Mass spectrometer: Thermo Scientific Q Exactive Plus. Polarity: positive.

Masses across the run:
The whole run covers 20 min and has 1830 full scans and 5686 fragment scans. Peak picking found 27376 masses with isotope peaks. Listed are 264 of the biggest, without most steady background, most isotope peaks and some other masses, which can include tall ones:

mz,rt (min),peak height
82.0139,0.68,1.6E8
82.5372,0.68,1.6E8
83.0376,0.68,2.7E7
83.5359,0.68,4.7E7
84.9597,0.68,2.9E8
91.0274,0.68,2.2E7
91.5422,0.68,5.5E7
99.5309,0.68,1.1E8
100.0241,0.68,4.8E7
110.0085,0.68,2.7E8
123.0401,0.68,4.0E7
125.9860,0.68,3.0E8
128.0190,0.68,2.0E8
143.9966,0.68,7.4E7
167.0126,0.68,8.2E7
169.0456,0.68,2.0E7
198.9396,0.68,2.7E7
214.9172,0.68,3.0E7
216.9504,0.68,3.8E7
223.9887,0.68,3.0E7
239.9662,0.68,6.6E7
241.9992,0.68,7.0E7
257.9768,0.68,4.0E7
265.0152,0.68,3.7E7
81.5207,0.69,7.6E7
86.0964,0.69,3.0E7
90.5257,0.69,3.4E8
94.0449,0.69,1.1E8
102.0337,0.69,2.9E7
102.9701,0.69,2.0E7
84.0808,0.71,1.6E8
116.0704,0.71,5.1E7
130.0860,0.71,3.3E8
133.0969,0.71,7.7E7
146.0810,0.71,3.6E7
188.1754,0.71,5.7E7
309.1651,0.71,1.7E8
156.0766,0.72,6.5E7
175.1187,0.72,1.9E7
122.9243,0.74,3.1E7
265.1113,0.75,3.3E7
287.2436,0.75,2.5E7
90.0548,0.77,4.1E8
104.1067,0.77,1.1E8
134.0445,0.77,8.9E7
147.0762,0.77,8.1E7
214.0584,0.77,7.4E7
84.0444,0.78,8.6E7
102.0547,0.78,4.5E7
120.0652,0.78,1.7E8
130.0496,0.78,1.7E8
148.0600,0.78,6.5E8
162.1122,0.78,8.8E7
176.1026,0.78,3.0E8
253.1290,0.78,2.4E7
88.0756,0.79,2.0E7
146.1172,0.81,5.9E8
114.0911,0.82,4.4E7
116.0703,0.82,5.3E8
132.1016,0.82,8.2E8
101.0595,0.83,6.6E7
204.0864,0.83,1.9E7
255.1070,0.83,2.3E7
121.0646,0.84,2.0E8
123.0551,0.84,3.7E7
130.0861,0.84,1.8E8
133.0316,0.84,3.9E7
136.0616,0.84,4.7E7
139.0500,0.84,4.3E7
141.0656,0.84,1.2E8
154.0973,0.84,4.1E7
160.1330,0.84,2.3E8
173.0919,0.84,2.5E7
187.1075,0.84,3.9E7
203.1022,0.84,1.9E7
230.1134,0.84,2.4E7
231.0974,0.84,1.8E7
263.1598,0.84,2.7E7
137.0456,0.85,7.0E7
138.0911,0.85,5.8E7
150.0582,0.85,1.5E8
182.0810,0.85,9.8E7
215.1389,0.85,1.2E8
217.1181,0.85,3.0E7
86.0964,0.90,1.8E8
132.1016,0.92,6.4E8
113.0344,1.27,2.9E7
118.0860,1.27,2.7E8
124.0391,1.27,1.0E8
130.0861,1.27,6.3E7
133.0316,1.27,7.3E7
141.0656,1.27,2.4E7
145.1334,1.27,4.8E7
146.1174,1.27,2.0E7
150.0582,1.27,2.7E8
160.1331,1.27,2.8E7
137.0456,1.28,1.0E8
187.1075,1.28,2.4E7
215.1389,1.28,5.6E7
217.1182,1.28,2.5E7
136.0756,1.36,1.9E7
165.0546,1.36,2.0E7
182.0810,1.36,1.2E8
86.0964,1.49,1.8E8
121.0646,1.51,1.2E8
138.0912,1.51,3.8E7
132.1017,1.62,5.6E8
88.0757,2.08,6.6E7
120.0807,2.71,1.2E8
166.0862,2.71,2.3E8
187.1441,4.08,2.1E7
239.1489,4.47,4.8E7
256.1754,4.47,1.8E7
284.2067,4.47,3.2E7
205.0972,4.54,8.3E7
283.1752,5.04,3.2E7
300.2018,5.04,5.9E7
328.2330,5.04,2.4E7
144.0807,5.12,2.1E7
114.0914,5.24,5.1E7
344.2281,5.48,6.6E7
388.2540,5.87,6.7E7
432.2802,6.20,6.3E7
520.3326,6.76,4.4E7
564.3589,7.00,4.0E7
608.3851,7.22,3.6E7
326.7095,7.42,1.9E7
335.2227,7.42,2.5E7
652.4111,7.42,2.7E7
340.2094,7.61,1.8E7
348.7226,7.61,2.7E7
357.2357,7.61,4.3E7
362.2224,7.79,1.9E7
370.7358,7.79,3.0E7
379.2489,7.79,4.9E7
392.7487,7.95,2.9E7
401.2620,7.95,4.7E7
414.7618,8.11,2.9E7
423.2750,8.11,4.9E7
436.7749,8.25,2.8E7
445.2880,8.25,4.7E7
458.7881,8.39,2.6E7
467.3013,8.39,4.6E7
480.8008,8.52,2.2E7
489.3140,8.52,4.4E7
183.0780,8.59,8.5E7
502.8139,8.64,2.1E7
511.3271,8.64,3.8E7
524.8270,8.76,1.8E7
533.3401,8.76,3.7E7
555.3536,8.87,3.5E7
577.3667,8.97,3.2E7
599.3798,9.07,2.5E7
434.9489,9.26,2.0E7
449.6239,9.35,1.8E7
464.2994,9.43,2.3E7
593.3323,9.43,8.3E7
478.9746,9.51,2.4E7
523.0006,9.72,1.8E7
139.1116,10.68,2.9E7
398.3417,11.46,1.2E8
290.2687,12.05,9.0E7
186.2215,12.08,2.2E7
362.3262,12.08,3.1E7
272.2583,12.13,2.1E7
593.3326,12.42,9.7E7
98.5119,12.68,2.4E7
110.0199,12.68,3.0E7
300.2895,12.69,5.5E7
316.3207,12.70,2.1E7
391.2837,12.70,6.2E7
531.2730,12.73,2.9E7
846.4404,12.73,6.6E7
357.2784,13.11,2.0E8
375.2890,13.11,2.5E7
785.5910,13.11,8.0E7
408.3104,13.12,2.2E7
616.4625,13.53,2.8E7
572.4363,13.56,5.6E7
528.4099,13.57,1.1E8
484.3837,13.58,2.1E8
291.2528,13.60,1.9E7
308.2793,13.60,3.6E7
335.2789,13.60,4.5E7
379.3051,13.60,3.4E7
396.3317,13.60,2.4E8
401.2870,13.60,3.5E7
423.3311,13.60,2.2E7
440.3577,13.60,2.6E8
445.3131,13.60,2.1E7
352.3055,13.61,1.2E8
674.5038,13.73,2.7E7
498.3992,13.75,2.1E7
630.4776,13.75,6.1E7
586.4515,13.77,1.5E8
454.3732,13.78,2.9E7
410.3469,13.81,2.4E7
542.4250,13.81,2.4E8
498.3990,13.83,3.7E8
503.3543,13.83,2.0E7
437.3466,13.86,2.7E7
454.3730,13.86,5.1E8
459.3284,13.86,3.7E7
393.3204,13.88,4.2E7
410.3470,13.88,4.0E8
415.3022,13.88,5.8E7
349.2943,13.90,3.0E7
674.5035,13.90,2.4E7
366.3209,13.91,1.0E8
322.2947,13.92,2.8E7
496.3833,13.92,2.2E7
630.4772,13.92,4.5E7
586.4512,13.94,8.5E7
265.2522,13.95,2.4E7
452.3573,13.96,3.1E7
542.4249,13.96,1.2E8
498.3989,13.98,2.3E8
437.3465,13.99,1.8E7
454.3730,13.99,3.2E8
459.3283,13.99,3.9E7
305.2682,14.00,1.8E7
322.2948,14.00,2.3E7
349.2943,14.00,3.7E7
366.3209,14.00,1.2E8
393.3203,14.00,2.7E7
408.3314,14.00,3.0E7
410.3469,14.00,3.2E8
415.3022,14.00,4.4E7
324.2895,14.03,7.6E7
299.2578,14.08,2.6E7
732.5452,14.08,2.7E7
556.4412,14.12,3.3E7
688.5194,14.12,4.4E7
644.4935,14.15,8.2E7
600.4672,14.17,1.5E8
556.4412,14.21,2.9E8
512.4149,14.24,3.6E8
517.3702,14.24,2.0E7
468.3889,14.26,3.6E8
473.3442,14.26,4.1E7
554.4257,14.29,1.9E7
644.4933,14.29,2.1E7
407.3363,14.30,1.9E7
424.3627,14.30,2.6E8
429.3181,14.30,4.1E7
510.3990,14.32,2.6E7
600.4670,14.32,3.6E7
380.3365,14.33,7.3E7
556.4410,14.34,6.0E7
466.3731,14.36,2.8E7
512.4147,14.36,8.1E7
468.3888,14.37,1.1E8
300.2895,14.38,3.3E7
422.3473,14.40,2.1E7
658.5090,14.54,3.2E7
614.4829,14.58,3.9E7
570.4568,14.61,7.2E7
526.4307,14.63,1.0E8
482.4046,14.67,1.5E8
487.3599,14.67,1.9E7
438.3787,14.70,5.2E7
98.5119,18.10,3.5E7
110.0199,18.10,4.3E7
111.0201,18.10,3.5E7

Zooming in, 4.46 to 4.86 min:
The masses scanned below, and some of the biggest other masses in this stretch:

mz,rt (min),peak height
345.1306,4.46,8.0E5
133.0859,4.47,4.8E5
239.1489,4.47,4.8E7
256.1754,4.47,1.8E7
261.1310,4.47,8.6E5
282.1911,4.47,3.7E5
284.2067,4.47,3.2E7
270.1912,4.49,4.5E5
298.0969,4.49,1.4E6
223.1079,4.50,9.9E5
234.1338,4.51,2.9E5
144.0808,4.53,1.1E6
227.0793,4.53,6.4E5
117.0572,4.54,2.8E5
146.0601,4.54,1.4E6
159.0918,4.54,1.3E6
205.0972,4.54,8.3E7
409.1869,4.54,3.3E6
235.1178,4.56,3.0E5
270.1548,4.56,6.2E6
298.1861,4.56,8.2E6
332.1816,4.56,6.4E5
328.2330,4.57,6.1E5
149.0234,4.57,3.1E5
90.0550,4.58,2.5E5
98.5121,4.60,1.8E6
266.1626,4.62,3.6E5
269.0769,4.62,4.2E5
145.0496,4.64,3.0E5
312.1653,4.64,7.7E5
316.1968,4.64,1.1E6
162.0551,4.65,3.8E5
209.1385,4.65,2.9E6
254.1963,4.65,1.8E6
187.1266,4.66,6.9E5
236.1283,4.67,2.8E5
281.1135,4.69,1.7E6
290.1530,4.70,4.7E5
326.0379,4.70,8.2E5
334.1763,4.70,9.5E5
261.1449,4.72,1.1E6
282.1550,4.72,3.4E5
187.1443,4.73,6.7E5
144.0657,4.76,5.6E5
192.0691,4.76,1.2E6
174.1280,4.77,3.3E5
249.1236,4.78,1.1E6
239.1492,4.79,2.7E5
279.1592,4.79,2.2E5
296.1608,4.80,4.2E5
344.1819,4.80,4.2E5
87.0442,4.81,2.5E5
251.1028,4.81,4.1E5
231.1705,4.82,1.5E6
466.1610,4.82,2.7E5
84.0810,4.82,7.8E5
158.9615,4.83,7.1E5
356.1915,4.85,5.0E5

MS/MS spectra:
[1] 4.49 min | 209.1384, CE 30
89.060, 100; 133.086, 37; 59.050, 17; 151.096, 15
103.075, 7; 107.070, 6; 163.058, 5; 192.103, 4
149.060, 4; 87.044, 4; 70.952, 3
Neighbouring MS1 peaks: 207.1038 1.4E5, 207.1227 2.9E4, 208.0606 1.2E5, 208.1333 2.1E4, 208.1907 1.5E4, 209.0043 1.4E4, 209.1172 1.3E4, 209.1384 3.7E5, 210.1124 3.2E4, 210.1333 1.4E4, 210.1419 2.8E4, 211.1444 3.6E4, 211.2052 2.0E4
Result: Composition C9H21O5+; not identified further. Estimated probability 1.00. Class: Organooxygen compounds.
Peak assignments: 151.096 = C6H15O4+ | 107.070 = C4H11O3+ | 103.075 = C5H11O2+ | 89.060 = C4H9O2+ | 59.050 = C3H7O+

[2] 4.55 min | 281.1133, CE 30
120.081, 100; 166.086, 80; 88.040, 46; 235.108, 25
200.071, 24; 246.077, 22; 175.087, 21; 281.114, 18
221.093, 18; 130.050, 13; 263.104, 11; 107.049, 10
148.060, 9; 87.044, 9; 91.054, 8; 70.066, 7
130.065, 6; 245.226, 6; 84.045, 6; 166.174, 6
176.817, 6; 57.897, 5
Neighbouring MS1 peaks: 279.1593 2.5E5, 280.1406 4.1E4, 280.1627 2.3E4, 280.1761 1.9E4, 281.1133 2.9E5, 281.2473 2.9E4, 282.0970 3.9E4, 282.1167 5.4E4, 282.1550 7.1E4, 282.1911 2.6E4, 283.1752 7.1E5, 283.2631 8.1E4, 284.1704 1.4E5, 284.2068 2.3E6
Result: Neutral formula C13H16N2O5 ([M+H]+); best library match Asp-Phe, SMILES NC(CC(=O)O)C(=O)NC(Cc1ccccc1)C(=O)O.
Peak assignments: 281.114 = C13H17N2O5+ precursor | 263.104 = C13H15N2O4+ | 246.077 = C13H12NO4+ | 235.108 = C12H15N2O3+ | 221.093 = C11H13N2O3+ from *C(N)C(=O)NC(Cc1ccccc1)C(=O)O | 200.071 = C12H10NO2+ | 175.087 = C10H11N2O+ | 166.086 = C9H12NO2+ from *NC(Cc1ccccc1)C(=O)O | 130.065 = C9H8N+ | 120.081 = C8H10N+ phenylalanine immonium | 91.054 = C7H7+ benzyl/tropylium | 88.040 = C3H6NO2+

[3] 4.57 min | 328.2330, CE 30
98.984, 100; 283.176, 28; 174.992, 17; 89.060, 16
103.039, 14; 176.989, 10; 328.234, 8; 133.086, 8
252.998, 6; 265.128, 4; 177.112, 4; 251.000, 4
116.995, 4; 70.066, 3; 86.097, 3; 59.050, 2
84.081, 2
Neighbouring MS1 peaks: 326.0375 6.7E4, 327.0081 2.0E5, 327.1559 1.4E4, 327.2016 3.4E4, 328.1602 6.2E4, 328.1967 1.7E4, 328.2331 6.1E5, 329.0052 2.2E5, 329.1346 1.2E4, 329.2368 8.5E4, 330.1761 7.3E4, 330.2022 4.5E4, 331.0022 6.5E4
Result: Best ion formula, uncertain: C14H34NO7+. This spectrum alone may not be enough to confirm it. Much of the strong signal is not assigned to this ion.

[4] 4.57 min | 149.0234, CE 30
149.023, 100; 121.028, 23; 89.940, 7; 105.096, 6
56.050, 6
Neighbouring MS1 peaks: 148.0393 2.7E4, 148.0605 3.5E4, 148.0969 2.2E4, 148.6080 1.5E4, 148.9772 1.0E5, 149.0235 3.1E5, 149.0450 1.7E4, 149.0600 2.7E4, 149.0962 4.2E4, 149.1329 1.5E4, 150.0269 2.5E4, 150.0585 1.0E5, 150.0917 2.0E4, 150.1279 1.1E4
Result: Best ion formula, uncertain: C8H5O3+. Estimated probability 0.89.
Peak assignments: 149.023 = C8H5O3+ precursor | 121.028 = C7H5O2+

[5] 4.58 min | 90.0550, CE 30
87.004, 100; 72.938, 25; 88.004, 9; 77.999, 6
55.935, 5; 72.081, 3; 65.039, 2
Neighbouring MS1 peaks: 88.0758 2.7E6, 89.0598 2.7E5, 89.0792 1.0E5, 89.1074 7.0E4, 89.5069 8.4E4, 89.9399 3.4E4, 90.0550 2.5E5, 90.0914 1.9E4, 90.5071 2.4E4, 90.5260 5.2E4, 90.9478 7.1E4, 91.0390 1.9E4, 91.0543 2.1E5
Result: Composition C3H8NO2+; not identified further. Much of the strong signal is not assigned to this ion.

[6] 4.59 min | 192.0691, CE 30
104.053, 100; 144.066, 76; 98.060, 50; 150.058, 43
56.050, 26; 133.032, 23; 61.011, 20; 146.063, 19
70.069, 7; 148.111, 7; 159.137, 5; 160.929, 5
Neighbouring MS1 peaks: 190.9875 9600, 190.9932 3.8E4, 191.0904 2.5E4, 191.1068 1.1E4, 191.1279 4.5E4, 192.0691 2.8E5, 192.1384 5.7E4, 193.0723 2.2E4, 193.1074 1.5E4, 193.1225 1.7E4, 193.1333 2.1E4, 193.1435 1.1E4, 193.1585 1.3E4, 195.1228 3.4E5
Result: Neutral formula C7H13NO3S ([M+H]+); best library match N-acetyl-dl-methionine, SMILES CSCCC(NC(C)=O)C(=O)O. The isomer CCCC(=O)NC(CS)C(=O)O fits about as well. Class: Organic acids and derivatives / Carboxylic acids and derivatives.
Peak assignments: 150.058 = C5H12NO2S+ | 146.063 = C6H12NOS+ | 144.066 = C6H10NO3+ | 133.032 = C5H9O2S+ | 104.053 = C4H10NS+ | 98.060 = C5H8NO+ | 61.011 = C2H5S+ | 56.050 = C3H6N+

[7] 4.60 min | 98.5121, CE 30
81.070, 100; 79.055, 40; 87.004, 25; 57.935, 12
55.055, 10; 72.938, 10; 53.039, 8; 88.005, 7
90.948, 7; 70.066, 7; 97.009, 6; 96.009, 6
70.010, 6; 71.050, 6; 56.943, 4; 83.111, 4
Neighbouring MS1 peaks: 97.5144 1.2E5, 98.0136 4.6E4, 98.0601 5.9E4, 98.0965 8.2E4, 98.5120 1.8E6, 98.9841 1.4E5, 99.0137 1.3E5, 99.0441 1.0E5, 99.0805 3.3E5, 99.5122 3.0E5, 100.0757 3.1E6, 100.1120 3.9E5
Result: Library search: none. Formula: undetermined.

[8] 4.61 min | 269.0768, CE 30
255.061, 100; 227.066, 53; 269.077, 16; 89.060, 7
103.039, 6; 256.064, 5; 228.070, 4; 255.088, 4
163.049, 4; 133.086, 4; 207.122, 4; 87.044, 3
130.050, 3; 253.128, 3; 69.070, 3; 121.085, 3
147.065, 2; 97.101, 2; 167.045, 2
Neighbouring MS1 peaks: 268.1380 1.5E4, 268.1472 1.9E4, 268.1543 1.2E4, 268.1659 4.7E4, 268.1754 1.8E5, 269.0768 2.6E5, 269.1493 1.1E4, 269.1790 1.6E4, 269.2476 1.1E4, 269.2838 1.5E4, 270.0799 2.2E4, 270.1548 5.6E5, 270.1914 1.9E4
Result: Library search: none. Candidate ion formulas, none certain: C11H13N2O6+ 0.76. If right, neutral C11H12N2O6, [M+H]+. If C11H13N2O6+: fragments: 255.061 C10H11N2O6+, 227.066 C9H11N2O5+, 103.039 C4H7O3+, 89.060 C4H9O2+. Neutral losses: C2H2O to 227.066.

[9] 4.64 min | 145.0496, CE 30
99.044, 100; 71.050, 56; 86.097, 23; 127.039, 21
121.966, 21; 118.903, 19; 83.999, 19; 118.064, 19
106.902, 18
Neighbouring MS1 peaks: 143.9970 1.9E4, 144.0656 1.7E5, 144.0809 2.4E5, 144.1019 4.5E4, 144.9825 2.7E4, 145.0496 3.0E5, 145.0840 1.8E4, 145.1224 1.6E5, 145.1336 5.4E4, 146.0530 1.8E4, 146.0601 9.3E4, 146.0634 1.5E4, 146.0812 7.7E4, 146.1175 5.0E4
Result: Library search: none. Formula: undetermined. Neutral losses: H2O to 127.039, CH2O2 to 99.044, C2H2O3 to 71.050. Small ions: 127.039 C6H7O3+, 71.050 C4H7O+.

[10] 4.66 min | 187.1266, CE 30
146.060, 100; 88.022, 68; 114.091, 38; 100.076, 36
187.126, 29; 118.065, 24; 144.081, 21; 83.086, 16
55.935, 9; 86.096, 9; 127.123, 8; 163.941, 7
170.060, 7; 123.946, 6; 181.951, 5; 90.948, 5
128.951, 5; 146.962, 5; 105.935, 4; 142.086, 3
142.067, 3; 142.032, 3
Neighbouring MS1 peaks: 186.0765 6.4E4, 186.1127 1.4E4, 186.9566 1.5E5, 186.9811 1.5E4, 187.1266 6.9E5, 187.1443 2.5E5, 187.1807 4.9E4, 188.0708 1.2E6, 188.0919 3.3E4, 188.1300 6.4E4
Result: Composition C9H19N2S+; not identified further. This scan alone may not settle the call. Much of the strong signal is not assigned to this ion.

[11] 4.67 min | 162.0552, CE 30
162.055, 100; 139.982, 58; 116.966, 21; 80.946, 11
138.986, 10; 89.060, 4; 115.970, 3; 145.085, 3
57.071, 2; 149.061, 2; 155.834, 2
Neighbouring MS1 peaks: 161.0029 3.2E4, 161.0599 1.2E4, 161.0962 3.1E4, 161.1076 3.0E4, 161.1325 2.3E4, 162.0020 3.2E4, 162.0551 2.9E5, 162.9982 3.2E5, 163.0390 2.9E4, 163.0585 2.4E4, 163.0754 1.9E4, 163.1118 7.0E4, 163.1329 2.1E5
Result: Composition C9H8NO2+; not identified further. This scan alone may not settle the call. Much of the strong signal is not assigned to this ion.

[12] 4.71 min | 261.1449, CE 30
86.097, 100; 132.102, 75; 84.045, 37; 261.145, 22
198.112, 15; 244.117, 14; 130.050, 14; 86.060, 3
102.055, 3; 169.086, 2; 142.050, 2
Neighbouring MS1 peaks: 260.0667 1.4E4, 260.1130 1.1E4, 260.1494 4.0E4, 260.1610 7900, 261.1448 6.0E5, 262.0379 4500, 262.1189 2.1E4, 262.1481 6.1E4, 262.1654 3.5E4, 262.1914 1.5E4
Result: [M+H]+ of gamma-Glutamylleucine (C11H20N2O5); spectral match. CC(C)CC(NC(=O)CCC(N)C(=O)O)C(=O)O A positional isomer or stereoisomer could give the same spectrum.
Peak assignments: 261.145 = C11H21N2O5+ precursor | 244.117 = C11H18NO5+ | 198.112 = C10H16NO3+ | 169.086 = C9H13O3+ | 142.050 = C6H8NO3+ | 132.102 = C6H14NO2+ | 130.050 = C5H8NO3+ | 102.055 = C4H8NO2+ | 86.097 = C5H12N+ | 86.060 = C4H8NO+ | 84.045 = C4H6NO+

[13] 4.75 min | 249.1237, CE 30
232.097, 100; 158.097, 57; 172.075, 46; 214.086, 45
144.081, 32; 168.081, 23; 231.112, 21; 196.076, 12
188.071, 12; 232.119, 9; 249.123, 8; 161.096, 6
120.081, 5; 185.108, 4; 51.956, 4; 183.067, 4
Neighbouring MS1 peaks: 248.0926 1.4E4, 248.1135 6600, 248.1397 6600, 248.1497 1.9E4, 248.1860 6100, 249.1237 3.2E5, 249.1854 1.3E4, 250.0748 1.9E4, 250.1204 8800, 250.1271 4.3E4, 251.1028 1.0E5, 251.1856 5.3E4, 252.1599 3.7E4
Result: Likely formula C13H16N2O3 ([M+H]+, ion C13H17N2O3+). Estimated probability 0.80.
Ranked candidates for C13H16N2O3 [M+H]+: 2-amino-3-[2-(2-hydroxyethyl)-1H-indol-3-yl]propanoic acid, NC(Cc1c(CCO)[nH]c2ccccc12)C(=O)O, p=0.19 | NC(CC12OCCC1Nc1ccccc12)C(=O)O, p=0.03 | NC(CC12CCOC1Nc1ccccc12)C(=O)O, p=0.03 | something else, p=0.75
Peak assignments: 249.123 = C13H17N2O3+ precursor | 232.097 = C13H14NO3+ | 231.112 = C13H15N2O2+ | 214.086 = C13H12NO2+ | 196.076 = C13H10NO+ | 188.071 = C11H10NO2+ | 185.108 = C12H13N2+ | 172.075 = C11H10NO+ | 168.081 = C12H10N+ | 161.096 = C11H13O+ | 158.097 = C11H12N+ | 144.081 = C10H10N+ | 120.081 = C8H10N+

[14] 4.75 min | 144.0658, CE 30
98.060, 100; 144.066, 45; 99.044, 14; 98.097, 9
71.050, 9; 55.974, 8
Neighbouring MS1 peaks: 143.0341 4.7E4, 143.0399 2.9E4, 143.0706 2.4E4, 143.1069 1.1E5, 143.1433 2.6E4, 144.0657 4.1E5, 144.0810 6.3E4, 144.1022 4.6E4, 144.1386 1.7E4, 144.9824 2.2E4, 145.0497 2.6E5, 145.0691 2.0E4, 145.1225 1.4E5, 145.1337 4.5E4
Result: Elutes with scan 6, whose fragments include this mass, so it may be a piece formed before the scan. Without that clue: Likely formula C6H9NO3 ([M+H]+, ion C6H10NO3+). Estimated probability 0.71.
Ranked candidates for C6H11NO4 [M+H-H2O]+: 2-Amino-3-methylpentanedioic acid, CC(CC(=O)O)C(N)C(=O)O, p=0.10 | something else, p=0.90
Peak assignments: 144.066 = C6H10NO3+ precursor | 99.044 = C5H7O2+ | 98.060 = C5H8NO+ | 71.050 = C4H7O+

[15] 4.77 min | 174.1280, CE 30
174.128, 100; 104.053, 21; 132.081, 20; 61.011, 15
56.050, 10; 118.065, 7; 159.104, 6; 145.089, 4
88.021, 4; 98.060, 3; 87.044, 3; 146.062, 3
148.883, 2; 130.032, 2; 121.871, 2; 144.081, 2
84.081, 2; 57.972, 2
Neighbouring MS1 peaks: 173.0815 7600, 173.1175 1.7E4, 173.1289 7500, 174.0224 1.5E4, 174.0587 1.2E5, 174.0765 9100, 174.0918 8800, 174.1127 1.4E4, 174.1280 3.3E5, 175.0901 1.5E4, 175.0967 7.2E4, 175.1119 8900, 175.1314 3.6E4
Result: Composition C12H16N+; not identified further.

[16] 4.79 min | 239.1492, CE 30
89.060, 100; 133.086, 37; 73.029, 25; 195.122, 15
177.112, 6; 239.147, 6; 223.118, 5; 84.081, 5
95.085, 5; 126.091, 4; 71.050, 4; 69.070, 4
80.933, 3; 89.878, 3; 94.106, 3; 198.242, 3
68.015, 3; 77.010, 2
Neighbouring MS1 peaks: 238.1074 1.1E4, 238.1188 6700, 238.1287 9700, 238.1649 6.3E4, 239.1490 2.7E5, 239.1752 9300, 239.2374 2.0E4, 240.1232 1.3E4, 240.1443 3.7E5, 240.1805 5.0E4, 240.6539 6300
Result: [M+H]+ of C10H22O6, probably pentaethylene glycol, OCCOCCOCCOCCOCCO. Estimated probability 0.86. Class: Organooxygen compounds.
Ranked candidates for C10H22O6 [M+H]+: pentaethylene glycol, OCCOCCOCCOCCOCCO, p=0.86 | something else, p=0.14
Peak assignments: 239.147 = C10H23O6+ precursor | 223.118 = C9H19O6+ | 195.122 = C8H19O5+ | 177.112 = C8H17O4+ from *CCOCCOCCOCCO | 95.085 = C7H11+ | 89.060 = C4H9O2+ from *CCOCCO | 73.029 = C3H5O2+ | 71.050 = C4H7O+

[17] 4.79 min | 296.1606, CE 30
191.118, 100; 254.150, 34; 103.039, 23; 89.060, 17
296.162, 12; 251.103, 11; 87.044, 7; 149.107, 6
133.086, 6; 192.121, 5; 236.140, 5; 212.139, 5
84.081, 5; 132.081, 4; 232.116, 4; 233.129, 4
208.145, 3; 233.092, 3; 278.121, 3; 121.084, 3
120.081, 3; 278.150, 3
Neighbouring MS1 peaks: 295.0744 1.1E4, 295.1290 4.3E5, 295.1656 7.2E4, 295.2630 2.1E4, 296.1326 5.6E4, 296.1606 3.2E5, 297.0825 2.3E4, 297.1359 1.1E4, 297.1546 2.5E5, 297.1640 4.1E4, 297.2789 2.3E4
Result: Best ion formula, uncertain: C14H22N3O4+. Another ion of the same compound would help confirm this. Estimated probability 0.69.
Peak assignments: 296.162 = C14H22N3O4+ precursor | 254.150 = C12H20N3O3+ | 251.103 = C12H15N2O4+ | 236.140 = C12H18N3O2+ | 212.139 = C10H18N3O2+ | 191.118 = C11H15N2O+ | 149.107 = C9H13N2+ | 103.039 = C4H7O3+ | 87.044 = C4H7O2+ | 84.081 = C5H10N+

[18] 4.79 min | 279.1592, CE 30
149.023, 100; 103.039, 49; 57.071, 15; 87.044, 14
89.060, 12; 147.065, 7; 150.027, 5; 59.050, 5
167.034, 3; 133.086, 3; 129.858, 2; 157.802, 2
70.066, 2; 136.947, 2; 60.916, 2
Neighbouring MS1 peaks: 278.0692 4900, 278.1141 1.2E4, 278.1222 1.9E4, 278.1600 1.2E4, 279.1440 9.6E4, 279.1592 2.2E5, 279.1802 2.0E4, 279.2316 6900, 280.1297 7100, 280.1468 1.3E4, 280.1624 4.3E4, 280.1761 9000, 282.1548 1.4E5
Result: Likely formula C16H22O4 ([M+H]+, ion C16H23O4+). Estimated probability 0.92. Class: Benzene and substituted derivatives.
Peak assignments: 149.023 = C8H5O3+ | 147.065 = C6H11O4+ | 103.039 = C4H7O3+ | 87.044 = C4H7O2+ | 59.050 = C3H7O+ | 57.071 = C4H9+

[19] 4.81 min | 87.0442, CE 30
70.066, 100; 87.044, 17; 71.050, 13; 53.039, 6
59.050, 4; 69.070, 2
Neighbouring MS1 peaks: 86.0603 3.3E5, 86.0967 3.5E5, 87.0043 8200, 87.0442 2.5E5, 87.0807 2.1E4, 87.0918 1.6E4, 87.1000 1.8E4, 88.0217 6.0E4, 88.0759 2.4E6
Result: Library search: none. Formula: undetermined. Small ions: 71.050 C4H7O+, 53.039 C4H5+.

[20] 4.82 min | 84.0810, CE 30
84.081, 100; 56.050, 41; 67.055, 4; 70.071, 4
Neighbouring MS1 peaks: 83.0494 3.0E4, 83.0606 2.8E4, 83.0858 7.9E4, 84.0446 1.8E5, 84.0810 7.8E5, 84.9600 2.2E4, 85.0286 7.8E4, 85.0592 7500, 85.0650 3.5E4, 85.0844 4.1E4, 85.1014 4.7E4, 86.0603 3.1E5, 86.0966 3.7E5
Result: Best ion formula, uncertain: C5H10N+. Estimated probability 0.90.
Ranked candidates for C5H9N [M+H]+: 2-ethylidenecyclopropan-1-amine, CC=C1CC1N, p=0.12 | 1,2,3,6-Tetrahydropyridine, C1=CCNCC1, p=0.07 | 2-Methylbutyronitrile, CCC(C)C#N, p=0.06 | something else, p=0.75
Peak assignments: 84.081 = C5H10N+ precursor | 67.055 = C5H7+ | 56.050 = C3H6N+

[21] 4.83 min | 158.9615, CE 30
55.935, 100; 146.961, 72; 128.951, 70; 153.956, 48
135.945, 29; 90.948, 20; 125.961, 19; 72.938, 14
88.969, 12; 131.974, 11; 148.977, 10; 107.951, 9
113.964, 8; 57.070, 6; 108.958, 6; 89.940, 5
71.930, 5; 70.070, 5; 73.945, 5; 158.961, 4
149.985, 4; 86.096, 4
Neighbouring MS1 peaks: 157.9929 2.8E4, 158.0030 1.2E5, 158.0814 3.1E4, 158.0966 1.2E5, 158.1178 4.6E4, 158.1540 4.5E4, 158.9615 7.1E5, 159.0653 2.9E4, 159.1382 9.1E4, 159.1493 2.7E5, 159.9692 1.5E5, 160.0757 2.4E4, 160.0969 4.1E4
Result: Likely salt cluster ion. Estimated probability 0.80.

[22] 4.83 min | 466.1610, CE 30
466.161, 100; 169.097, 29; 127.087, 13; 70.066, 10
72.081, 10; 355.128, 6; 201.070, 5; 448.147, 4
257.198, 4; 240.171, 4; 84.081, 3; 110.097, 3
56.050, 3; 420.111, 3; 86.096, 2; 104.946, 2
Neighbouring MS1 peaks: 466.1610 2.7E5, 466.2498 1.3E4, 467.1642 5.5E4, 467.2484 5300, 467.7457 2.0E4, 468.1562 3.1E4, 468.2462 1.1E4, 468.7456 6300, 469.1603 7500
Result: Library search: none. Candidate ion formulas, none certain: C24H24N3O7+ 0.77. If right, neutral C24H23N3O7, [M+H]+. If C24H24N3O7+: fragment formulas: 355.128 C19H19N2O5+, 201.070 C16H9+, 169.097 C8H13N2O2+, 127.087 C6H11N2O+, 110.097 C7H12N+, 86.096 C5H12N+, 84.081 C5H10N+, 72.081 C4H10N+, 70.066 C4H8N+, 56.050 C3H6N+.

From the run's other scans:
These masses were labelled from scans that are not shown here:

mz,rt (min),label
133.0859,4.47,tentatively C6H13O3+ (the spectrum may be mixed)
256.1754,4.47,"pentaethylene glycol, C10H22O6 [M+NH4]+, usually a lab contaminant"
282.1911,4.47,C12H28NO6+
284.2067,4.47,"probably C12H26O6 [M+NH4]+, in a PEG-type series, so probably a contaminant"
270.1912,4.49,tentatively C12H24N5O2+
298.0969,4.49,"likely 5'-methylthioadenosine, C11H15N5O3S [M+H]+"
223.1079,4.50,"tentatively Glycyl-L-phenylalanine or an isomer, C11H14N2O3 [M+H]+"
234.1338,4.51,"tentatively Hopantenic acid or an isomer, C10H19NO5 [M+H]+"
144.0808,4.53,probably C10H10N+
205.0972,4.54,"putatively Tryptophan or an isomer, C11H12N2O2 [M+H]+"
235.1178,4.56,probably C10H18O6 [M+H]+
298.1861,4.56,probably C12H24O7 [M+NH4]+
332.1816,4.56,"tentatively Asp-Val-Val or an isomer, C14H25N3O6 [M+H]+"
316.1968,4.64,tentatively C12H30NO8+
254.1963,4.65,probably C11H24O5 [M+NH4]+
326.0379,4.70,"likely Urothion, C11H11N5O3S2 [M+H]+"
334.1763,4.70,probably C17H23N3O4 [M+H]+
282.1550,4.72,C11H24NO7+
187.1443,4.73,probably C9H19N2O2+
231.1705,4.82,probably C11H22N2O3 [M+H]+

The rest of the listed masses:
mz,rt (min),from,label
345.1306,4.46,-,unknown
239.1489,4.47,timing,"probably [M+H]+ of the molecule that gives 256.1754 (pentaethylene glycol), usually a lab contaminant"
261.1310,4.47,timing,"probably [M+Na]+ of the molecule that gives 256.1754 (pentaethylene glycol), usually a lab contaminant"
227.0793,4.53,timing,probably [M+Na]+ of the molecule that gives 205.0972 (putatively Tryptophan or an isomer)
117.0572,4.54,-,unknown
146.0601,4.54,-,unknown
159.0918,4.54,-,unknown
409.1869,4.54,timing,probably [2M+H]+ of the molecule that gives 205.0972 (putatively Tryptophan or an isomer)
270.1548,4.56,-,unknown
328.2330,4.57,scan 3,tentatively C14H34NO7+ (the spectrum may be mixed)
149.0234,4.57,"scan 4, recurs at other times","tentatively C8H5O3+ (perhaps background, or a peak's tail)"
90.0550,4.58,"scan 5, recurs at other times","probably C3H8NO2+ (the spectrum may be mixed) (perhaps background, or a peak's tail)"
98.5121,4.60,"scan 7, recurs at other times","unknown (perhaps background, or a peak's tail)"
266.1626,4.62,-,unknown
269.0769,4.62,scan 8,unknown
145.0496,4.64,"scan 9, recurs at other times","unknown (perhaps background, or a peak's tail)"
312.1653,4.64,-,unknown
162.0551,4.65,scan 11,probably C9H8NO2+ (the spectrum may be mixed)
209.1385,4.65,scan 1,C9H21O5+
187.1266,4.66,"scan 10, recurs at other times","probably C9H19N2S+ (the spectrum may be mixed) (perhaps background, or a peak's tail)"
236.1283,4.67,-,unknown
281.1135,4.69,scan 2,"putatively Asp-Phe, C13H16N2O5 [M+H]+"
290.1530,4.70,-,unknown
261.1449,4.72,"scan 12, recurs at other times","putatively gamma-Glutamylleucine or an isomer, C11H20N2O5 [M+H]+ (perhaps background, or a peak's tail)"
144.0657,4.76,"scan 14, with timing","C6H10NO3+, probably an in-source fragment of the molecule that gives 192.0691 (putatively N-acetyl-dl-methionine or an isomer)"
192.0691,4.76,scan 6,"putatively N-acetyl-dl-methionine or an isomer, C7H13NO3S [M+H]+"
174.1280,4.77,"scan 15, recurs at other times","probably C12H16N+ (perhaps background, or a peak's tail)"
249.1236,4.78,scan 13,probably C13H16N2O3 [M+H]+
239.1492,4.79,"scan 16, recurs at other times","likely pentaethylene glycol, C10H22O6 [M+H]+, usually a lab contaminant (perhaps background, or a peak's tail)"
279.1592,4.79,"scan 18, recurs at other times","probably C16H22O4 [M+H]+ (perhaps background, or a peak's tail)"
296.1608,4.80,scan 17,tentatively C14H22N3O4+
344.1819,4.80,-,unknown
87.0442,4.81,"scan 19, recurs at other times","unknown (perhaps background, or a peak's tail)"
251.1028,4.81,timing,probably an in-source fragment of the molecule that gives 296.1608 (tentatively C14H22N3O4+)
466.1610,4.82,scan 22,unknown
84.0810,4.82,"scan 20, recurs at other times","tentatively C5H10N+ (perhaps background, or a peak's tail)"
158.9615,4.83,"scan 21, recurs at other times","probably a salt cluster ion (perhaps background, or a peak's tail)"
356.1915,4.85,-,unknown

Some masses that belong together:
- At 4.47 min, 3 masses probably come from one molecule, pentaethylene glycol (C10H22O6), usually a lab contaminant: 256.1754 [M+NH4]+, 239.1489 [M+H]+ and 261.1310 [M+Na]+.
- At 4.54 min, 3 masses probably come from one molecule, putatively Tryptophan or an isomer (C11H12N2O2): 205.0972 [M+H]+, 227.0793 [M+Na]+ and 409.1869 [2M+H]+.
- At 4.76 min, 2 masses probably come from one molecule, putatively N-acetyl-dl-methionine or an isomer (C7H13NO3S): 192.0691 [M+H]+ and 144.0657 fragment.